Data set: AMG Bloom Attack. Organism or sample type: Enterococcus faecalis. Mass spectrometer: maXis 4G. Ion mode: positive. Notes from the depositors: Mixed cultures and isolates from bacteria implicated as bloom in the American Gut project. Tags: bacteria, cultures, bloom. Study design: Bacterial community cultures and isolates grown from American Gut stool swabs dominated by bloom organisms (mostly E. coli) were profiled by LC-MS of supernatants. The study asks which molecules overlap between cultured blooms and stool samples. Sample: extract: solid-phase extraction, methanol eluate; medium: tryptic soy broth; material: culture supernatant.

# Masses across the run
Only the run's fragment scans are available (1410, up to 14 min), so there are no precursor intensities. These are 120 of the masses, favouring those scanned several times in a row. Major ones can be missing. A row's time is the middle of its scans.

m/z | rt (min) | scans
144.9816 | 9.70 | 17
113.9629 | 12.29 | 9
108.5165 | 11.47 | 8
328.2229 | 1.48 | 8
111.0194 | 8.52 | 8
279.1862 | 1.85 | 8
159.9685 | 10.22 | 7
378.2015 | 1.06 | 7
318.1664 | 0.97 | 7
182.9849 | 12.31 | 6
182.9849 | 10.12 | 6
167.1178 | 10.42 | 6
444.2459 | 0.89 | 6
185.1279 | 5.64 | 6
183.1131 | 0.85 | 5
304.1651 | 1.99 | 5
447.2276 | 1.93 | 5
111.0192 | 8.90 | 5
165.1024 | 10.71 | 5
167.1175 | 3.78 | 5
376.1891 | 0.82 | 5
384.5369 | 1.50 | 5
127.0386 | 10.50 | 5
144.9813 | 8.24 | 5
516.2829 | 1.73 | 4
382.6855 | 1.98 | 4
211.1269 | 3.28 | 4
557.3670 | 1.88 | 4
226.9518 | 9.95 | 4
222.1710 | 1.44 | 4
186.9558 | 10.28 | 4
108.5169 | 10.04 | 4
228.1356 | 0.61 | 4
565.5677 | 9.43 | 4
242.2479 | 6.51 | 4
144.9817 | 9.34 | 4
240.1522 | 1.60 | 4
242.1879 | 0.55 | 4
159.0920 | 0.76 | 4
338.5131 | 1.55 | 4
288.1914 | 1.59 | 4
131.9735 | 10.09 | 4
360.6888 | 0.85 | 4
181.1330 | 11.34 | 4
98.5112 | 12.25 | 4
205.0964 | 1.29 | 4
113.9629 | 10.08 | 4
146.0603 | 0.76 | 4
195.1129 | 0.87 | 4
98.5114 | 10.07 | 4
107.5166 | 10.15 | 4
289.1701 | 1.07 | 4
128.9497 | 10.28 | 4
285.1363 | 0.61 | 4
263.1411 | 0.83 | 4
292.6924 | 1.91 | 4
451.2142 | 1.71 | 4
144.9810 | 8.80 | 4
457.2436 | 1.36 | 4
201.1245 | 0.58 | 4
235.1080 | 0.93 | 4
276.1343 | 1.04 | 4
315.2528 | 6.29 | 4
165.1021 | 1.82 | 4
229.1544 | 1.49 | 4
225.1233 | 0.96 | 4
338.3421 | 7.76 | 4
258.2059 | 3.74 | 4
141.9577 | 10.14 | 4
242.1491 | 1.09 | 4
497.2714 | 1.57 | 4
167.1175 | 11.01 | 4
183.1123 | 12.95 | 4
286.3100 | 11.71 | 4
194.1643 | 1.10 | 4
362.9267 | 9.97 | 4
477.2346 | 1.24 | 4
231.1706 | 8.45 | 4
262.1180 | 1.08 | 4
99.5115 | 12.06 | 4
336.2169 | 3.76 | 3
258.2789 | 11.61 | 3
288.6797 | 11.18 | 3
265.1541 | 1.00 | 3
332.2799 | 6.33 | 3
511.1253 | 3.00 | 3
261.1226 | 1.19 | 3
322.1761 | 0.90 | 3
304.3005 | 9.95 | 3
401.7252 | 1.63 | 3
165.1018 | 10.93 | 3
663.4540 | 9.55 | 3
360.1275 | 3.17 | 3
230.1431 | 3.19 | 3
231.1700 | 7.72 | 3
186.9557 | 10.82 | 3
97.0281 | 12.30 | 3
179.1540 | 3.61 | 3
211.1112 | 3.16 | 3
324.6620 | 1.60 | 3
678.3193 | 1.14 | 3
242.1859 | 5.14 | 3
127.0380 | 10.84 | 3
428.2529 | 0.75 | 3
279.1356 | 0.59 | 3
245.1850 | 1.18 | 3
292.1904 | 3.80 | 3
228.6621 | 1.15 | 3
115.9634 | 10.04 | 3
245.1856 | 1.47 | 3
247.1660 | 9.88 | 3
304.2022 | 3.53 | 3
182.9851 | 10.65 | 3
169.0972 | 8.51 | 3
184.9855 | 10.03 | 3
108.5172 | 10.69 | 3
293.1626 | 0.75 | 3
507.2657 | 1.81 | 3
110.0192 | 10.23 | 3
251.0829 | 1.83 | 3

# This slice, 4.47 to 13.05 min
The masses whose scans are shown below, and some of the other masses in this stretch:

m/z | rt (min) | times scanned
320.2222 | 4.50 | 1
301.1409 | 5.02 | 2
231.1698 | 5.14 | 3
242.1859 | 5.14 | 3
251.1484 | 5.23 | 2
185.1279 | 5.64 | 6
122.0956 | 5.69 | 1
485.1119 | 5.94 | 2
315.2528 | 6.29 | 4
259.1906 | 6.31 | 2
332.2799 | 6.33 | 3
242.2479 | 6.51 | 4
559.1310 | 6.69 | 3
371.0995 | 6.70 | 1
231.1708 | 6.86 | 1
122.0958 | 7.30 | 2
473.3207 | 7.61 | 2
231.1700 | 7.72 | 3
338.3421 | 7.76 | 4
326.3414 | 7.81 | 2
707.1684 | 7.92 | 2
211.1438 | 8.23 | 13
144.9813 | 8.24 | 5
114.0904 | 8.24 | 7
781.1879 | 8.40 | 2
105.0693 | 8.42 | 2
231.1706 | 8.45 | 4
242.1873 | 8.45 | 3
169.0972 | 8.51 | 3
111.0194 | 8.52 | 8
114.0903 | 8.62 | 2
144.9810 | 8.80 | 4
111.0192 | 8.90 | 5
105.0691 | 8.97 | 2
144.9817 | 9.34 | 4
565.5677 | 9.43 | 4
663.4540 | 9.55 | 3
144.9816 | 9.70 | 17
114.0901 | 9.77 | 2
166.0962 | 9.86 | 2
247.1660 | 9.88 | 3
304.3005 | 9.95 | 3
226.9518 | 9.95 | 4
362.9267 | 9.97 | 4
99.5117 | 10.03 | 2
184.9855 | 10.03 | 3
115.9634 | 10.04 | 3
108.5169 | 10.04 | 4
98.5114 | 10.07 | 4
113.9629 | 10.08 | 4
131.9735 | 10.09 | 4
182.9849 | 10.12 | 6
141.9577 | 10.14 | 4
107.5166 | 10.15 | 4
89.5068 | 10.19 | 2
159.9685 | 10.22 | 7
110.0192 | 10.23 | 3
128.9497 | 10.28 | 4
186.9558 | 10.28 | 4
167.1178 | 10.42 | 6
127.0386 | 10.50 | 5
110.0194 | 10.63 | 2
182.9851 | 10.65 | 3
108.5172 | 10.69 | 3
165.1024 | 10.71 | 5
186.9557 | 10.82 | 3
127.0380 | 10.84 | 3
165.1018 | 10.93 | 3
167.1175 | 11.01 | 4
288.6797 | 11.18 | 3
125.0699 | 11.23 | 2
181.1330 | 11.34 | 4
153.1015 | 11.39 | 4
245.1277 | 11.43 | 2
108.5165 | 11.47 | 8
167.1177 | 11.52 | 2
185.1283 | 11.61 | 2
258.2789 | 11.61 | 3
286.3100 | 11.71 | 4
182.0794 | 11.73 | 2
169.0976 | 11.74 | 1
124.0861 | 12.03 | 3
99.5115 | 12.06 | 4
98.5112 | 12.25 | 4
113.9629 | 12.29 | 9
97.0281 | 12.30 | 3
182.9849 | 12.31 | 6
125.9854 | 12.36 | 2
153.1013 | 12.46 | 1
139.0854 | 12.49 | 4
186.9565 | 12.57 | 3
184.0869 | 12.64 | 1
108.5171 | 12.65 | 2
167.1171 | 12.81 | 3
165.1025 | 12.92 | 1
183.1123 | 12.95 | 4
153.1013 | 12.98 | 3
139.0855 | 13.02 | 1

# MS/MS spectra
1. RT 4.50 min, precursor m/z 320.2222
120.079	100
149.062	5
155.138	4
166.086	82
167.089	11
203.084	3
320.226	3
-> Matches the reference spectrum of Phe-C10:0. Formula C19H29NO3, ion [M+H]+, structure CCCCCCCCCC(=O)NC(Cc1ccccc1)C(=O)O. No standard was run, so an isomer is possible.
Peak formulas, by exact mass: 120.079: C8H10N+ phenylalanine immonium | 166.086: C9H12NO2+ (piece *NC(Cc1ccccc1)C(=O)O)

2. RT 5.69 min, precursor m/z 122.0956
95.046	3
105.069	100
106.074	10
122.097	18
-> The ion is C8H12N+. Estimated probability 1.00. Likely class: Benzene and substituted derivatives.
Peak formulas, by exact mass: 105.069: C8H9+ | 122.097: precursor

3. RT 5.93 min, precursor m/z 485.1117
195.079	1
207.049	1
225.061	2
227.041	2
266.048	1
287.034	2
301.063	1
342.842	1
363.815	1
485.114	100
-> The ion is C23H21F3N2NaO3S+. This ion alone may not settle the call. Estimated probability 0.90.

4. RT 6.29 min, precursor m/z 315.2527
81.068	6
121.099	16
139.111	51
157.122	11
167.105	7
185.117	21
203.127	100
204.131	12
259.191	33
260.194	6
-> [M+H]+, C18H34O4, CCCCOC(=O)CCCCCCCCC(=O)OCCCC, Dibutyl sebacate [level 2].
Peak formulas, by exact mass: 81.068: C6H9+ | 139.111: C9H15O+ | 157.122: C9H17O2+ (piece *CCCCC(=O)OCCCC) | 167.105: C10H15O2+ | 185.117: C10H17O3+ | 203.127: C10H19O4+ | 259.191: C14H27O4+ (piece *OC(=O)CCCCCCCCC(=O)OCCCC)

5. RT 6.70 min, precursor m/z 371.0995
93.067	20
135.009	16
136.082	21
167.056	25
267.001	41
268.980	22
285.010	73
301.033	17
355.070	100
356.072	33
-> Reads as siloxane background ion. A better scan would help confirm this. Estimated probability 0.93.

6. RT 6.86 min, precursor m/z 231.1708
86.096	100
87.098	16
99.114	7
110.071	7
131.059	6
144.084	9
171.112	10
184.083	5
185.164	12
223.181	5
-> Ion C11H23N2O3+, likely [M+H]+ of C11H22N2O3; structure open. Estimated probability 0.94.
Peak formulas, by exact mass: 86.096: C5H12N+ | 171.112: C8H15N2O2+ | 185.164: C10H21N2O+

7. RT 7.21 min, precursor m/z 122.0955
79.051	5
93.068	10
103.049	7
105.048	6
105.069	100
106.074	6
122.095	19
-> The ion is C8H12N+. Estimated probability 1.00. Likely class: Benzene and substituted derivatives.
Peak formulas, by exact mass: 93.068: C7H9+ | 105.069: C8H9+ | 122.095: precursor

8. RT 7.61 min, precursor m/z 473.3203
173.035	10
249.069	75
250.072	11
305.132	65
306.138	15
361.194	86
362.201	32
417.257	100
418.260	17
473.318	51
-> Ion C29H46O3P+, likely [M+H]+ of C29H45O3P; structure open. Estimated probability 0.91. Likely class: Benzene and substituted derivatives.
Candidates for C29H45O3P [M+H]+, with the chance of each: 0.25 CC(C)(C)c1ccc(OP(C)(=O)Oc2ccc(C(C)(C)C)cc2C(C)(C)C)c(C(C)(C)C)c1 | 0.14 bis(2,4-ditert-butylphenyl) methyl phosphite, COP(Oc1ccc(C(C)(C)C)cc1C(C)(C)C)Oc1ccc(C(C)(C)C)cc1C(C)(C)C | 0.11 Cc1cc(C(C)(C)C)c(OP(O)Oc2ccc(C(C)(C)C)cc2C(C)(C)C)c(C(C)(C)C)c1 | 0.50 not listed
Peak formulas, by exact mass: 173.035: C7H10O3P+ | 305.132: C17H22O3P+ | 361.194: C21H30O3P+ | 417.257: C25H38O3P+ | 473.318: precursor

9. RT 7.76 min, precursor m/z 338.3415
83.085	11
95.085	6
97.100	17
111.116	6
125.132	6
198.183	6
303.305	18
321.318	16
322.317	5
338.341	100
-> Ion C22H44NO+, likely [M+H]+ of C22H43NO; structure open. Estimated probability 0.97. Likely class: Fatty Acyls.
Peak formulas, by exact mass: 83.085: C6H11+ | 95.085: C7H11+ | 97.100: C7H13+ | 111.116: C8H15+ | 125.132: C9H17+ | 198.183: C12H24NO+ | 303.305: C22H39+ | 338.341: precursor

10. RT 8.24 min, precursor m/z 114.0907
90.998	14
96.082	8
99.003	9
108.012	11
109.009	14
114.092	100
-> The ion is C6H12NO+. A better scan would help confirm this.

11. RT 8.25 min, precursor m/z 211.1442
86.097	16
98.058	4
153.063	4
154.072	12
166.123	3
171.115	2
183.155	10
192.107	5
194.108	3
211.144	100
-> Ion C11H19N2O2+, likely [M+H]+ of C11H18N2O2; structure open. Estimated probability 0.86.
Candidates for C11H18N2O2 [M+H]+, with the chance of each: 0.19 Cyclo(proline-leucine), CC(C)CC1NC(=O)C2CCCN2C1=O | 0.05 CCCCC1NC(=O)C2CCCN2C1=O | 0.76 not listed
Peak formulas, by exact mass: 86.097: C5H12N+ | 98.058: C5H8NO+ | 166.123: C10H16NO+ | 211.144: precursor

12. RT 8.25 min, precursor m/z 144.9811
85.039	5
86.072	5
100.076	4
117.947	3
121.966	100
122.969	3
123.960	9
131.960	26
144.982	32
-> Reads as inorganic or metal-containing ion. Estimated probability 0.80.

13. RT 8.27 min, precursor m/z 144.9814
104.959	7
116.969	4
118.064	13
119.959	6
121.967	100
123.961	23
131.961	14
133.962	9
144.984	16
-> Reads as inorganic or metal-containing ion. Estimated probability 0.80.

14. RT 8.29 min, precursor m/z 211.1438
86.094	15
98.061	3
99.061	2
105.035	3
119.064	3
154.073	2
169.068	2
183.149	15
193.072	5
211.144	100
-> The ion is C11H19N2O2+.

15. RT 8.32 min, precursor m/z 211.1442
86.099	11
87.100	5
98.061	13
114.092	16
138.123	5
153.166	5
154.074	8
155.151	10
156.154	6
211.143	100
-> Tentatively Cyclo(proline-leucine), CC(C)CC1NC(=O)C2CCCN2C1=O or a related isomer (C11H18N2O2, [M+H]+).

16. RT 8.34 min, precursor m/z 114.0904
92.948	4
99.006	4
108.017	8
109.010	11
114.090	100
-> The ion is C6H12NO+. A better scan would help confirm this.

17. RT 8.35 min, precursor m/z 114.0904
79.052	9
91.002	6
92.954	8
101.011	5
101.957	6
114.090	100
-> The ion is C6H12NO+. A better scan would help confirm this.

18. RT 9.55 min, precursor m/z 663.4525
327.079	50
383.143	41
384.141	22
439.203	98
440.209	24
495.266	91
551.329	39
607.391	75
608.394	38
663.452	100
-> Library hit: Tris(2,4-di-tert-butylphenyl)phosphate; C42H63O4P; [M+H]+; CC(C)(C)c1ccc(OP(=O)(Oc2ccc(C(C)(C)C)cc2C(C)(C)C)Oc2ccc(C(C)(C)C)cc2C(C)(C)C)c(C(C)(C)C)c1.
Peak formulas, by exact mass: 383.143: C22H24O4P+ | 439.203: C26H32O4P+ | 495.266: C30H40O4P+ | 551.329: C34H48O4P+ | 607.391: C38H56O4P+ | 663.452: precursor

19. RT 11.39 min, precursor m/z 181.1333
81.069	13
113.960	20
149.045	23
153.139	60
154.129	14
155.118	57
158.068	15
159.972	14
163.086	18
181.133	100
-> Ion C10H17N2O+, likely [M+H]+ of C10H16N2O; structure open.

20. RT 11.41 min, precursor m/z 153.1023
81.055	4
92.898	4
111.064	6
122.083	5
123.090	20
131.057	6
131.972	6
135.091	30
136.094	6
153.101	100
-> Ion C8H13N2O+, likely [M+H]+ of C8H12N2O; structure open. A better scan would help confirm this. Estimated probability 0.89.
Peak formulas, by exact mass: 123.090: C7H11N2+ | 135.091: C8H11N2+ | 153.101: precursor

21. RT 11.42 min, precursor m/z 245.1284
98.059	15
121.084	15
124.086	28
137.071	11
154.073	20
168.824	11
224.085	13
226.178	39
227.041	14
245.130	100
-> Ion formula probably C14H17N2O2+.

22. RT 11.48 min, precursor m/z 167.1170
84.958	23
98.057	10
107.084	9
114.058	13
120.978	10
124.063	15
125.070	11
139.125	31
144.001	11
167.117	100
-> Ion formula probably C9H15N2O+. A better scan would help confirm this.

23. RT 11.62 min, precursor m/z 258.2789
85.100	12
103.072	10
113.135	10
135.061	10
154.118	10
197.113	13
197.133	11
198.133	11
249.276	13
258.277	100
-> Ion formula probably C16H36NO+. A better scan would help confirm this.

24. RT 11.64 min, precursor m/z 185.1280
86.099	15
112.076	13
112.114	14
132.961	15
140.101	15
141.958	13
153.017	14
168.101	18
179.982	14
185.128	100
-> Ion formula probably C9H17N2O2+. A better scan would help confirm this.

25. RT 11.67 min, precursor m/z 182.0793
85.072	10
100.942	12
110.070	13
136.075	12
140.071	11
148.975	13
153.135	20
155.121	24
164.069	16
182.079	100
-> Ion formula probably C9H12NO3+. A better scan would help confirm this.

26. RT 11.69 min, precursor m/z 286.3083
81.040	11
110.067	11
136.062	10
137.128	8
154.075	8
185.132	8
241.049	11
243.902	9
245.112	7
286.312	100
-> Ion formula probably C18H40NO+. A better scan would help confirm this.

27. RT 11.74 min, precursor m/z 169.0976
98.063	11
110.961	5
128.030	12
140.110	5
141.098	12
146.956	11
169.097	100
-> The ion is C8H13N2O2+. A better scan would help confirm this.

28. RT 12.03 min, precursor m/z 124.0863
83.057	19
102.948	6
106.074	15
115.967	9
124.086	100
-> The ion is C6H10N3+. A better scan would help confirm this.

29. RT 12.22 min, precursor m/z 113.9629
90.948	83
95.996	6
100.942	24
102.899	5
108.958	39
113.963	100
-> Likely iron adduct ion: FeC2H4NO+. A better scan would help confirm this. Estimated probability 0.94.

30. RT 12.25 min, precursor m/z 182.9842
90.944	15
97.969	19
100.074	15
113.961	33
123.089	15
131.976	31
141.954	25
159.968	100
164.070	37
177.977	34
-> Reads as inorganic or metal-containing ion. A better scan would help confirm this. Estimated probability 0.77.

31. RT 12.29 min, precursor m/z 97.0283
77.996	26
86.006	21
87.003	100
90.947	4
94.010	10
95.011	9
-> Ion formula probably C5H5O2+. A better scan would help confirm this. Much of the strong signal is not assigned to this ion.

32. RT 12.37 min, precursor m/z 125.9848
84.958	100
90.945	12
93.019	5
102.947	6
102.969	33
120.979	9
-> Likely calcium adduct ion: CaC3H4NO2+. Estimated probability 0.89.

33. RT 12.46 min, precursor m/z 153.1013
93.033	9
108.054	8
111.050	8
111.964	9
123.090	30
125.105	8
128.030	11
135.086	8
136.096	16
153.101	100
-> The ion is C8H13N2O+. A better scan would help confirm this.

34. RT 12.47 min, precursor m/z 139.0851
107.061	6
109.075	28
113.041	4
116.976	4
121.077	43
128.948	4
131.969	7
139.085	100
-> Ion C7H11N2O+, likely [M+H]+ of C7H10N2O; structure open. Estimated probability 0.81.
Peak formulas, by exact mass: 107.061: C6H7N2+ | 109.075: C6H9N2+ | 121.077: C7H9N2+ | 139.085: precursor

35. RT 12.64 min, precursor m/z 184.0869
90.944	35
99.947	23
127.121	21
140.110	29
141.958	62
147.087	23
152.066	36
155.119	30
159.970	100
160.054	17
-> Reads as inorganic or metal-containing ion. A better scan would help confirm this. Estimated probability 0.78.

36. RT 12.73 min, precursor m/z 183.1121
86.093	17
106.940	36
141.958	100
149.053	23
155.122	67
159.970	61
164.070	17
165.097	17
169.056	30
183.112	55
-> Ion formula probably C9H15N2O2+. A better scan would help confirm this. Much of the strong signal is not assigned to this ion.

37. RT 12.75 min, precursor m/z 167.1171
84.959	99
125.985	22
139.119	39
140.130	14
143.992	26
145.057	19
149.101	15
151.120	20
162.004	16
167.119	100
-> Ion formula probably C9H15N2O+. A better scan would help confirm this. Much of the strong signal is not assigned to this ion.

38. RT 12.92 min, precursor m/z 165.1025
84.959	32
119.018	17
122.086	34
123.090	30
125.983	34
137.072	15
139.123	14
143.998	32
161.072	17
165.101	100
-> The ion is C9H13N2O+. A better scan would help confirm this.

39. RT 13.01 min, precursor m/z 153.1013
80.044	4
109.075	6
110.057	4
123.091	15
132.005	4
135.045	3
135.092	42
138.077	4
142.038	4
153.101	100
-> Ion formula probably C8H13N2O+. Estimated probability 0.59.
Candidates for C8H12N2O [M+H]+, with the chance of each: 0.11 4,7-dimethyl-2,3,5,6-tetrahydrofuro[2,3-d]pyridazine, CC1=C2CCOC2=C(C)NN1 | 0.04 2-(2-prop-2-enyl-4,5-dihydroimidazol-1-yl)acetaldehyde, C=CCC1=NCCN1CC=O | 0.85 not listed
Peak formulas, by exact mass: 109.075: C6H9N2+ | 123.091: C7H11N2+ | 135.092: C8H11N2+ | 153.101: precursor

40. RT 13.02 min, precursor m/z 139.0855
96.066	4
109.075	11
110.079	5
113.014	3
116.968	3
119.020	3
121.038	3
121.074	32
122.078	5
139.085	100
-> Ion C7H11N2O+, likely [M+H]+ of C7H10N2O; structure open. A better scan would help confirm this. Estimated probability 0.79.
Peak formulas, by exact mass: 109.075: C6H9N2+ | 121.074: C7H9N2+ | 139.085: precursor

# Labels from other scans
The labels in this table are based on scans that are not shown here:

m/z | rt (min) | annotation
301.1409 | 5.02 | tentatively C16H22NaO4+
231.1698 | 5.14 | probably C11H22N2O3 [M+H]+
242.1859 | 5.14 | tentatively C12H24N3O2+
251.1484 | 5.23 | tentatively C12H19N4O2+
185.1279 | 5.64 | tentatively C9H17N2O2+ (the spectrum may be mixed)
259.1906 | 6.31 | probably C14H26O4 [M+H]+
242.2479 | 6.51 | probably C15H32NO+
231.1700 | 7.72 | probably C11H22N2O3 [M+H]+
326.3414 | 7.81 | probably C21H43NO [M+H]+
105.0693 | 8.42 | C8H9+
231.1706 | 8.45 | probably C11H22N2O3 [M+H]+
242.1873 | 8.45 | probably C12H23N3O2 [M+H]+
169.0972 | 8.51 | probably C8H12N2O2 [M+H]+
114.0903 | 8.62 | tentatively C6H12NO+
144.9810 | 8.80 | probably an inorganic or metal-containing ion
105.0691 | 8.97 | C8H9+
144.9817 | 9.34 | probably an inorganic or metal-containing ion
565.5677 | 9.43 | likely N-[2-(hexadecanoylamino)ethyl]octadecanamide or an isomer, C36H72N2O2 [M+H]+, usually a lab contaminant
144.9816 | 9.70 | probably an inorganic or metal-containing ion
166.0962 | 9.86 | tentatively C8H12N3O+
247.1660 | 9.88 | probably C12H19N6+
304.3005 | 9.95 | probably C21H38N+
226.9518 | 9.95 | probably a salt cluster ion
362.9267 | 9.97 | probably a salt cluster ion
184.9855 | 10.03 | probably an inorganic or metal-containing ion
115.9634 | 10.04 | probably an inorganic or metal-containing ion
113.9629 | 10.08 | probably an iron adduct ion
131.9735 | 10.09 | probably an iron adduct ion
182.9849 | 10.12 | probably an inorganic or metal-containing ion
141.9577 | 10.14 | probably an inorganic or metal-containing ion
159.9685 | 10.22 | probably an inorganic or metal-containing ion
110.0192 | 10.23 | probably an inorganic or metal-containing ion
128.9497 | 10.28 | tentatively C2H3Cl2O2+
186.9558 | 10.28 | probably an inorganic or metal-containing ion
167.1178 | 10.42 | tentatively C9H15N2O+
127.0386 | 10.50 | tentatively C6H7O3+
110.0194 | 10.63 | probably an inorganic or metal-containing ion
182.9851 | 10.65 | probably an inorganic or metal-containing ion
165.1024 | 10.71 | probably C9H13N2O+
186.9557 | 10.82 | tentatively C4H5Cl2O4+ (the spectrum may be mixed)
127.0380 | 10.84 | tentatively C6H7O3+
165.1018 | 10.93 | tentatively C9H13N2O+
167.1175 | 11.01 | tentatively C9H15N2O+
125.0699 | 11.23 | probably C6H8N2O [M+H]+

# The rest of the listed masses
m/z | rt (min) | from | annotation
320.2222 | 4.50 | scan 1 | putatively Phe-C10:0, C19H29NO3 [M+H]+
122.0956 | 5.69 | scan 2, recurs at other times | C8H12N+ (perhaps background, or a peak's tail)
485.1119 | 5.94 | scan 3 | probably C23H21F3N2NaO3S+
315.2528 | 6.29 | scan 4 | putatively Dibutyl sebacate, C18H34O4 [M+H]+, usually a lab contaminant
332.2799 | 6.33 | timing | probably [M+NH4]+ of the molecule that gives 315.2528 (putatively Dibutyl sebacate), usually a lab contaminant
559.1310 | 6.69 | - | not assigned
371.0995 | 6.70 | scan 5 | probably a siloxane background ion
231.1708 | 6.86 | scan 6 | probably C11H22N2O3 [M+H]+
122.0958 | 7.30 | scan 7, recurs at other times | C8H12N+ (perhaps background, or a peak's tail)
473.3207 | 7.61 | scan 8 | probably C29H45O3P [M+H]+
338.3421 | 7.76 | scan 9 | probably C22H43NO [M+H]+
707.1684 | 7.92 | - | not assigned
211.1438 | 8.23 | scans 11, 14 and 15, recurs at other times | tentatively Cyclo(proline-leucine) or an isomer, C11H18N2O2 [M+H]+ (perhaps background, or a peak's tail)
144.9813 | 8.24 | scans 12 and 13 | probably an inorganic or metal-containing ion
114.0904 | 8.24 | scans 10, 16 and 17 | probably C6H12NO+
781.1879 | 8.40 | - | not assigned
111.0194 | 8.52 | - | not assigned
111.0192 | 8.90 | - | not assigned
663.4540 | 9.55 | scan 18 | putatively Tris(2,4-di-tert-butylphenyl)phosphate, C42H63O4P [M+H]+, usually a lab contaminant
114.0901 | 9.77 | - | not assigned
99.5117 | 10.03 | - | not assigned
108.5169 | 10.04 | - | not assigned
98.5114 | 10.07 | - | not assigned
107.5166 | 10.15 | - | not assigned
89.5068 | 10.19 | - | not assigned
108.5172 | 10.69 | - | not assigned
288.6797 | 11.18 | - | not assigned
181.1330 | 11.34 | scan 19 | probably C10H16N2O [M+H]+
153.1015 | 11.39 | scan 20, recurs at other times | probably C8H12N2O [M+H]+ (perhaps background, or a peak's tail)
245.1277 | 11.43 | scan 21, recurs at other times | tentatively C14H17N2O2+ (perhaps background, or a peak's tail)
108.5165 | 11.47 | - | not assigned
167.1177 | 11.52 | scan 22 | tentatively C9H15N2O+
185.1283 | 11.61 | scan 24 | tentatively C9H17N2O2+
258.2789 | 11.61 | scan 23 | tentatively C16H36NO+
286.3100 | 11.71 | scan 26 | tentatively C18H40NO+
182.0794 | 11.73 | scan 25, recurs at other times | tentatively C9H12NO3+ (perhaps background, or a peak's tail)
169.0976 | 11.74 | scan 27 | probably C8H13N2O2+
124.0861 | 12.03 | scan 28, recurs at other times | probably C6H10N3+ (perhaps background, or a peak's tail)
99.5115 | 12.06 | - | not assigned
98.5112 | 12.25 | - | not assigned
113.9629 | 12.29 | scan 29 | probably an iron adduct ion
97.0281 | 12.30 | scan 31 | tentatively C5H5O2+ (the spectrum may be mixed)
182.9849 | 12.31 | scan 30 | probably an inorganic or metal-containing ion
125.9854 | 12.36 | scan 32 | probably a calcium adduct ion
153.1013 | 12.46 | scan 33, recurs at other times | probably C8H13N2O+ (perhaps background, or a peak's tail)
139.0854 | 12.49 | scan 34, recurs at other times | probably C7H10N2O [M+H]+ (perhaps background, or a peak's tail)
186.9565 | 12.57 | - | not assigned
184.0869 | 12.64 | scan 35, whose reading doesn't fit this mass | not assigned
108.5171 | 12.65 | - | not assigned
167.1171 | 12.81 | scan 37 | tentatively C9H15N2O+ (the spectrum may be mixed)
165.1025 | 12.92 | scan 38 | probably C9H13N2O+
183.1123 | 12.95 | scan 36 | tentatively C9H15N2O2+ (the spectrum may be mixed)
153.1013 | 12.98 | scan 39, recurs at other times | tentatively C8H13N2O+ (perhaps background, or a peak's tail)
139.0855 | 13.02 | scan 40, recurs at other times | probably C7H10N2O [M+H]+ (perhaps background, or a peak's tail)

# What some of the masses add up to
- At 6.29 min, 2 masses probably come from one molecule, putatively Dibutyl sebacate (C18H34O4), usually a lab contaminant: 315.2528 [M+H]+ and 332.2799 [M+NH4]+.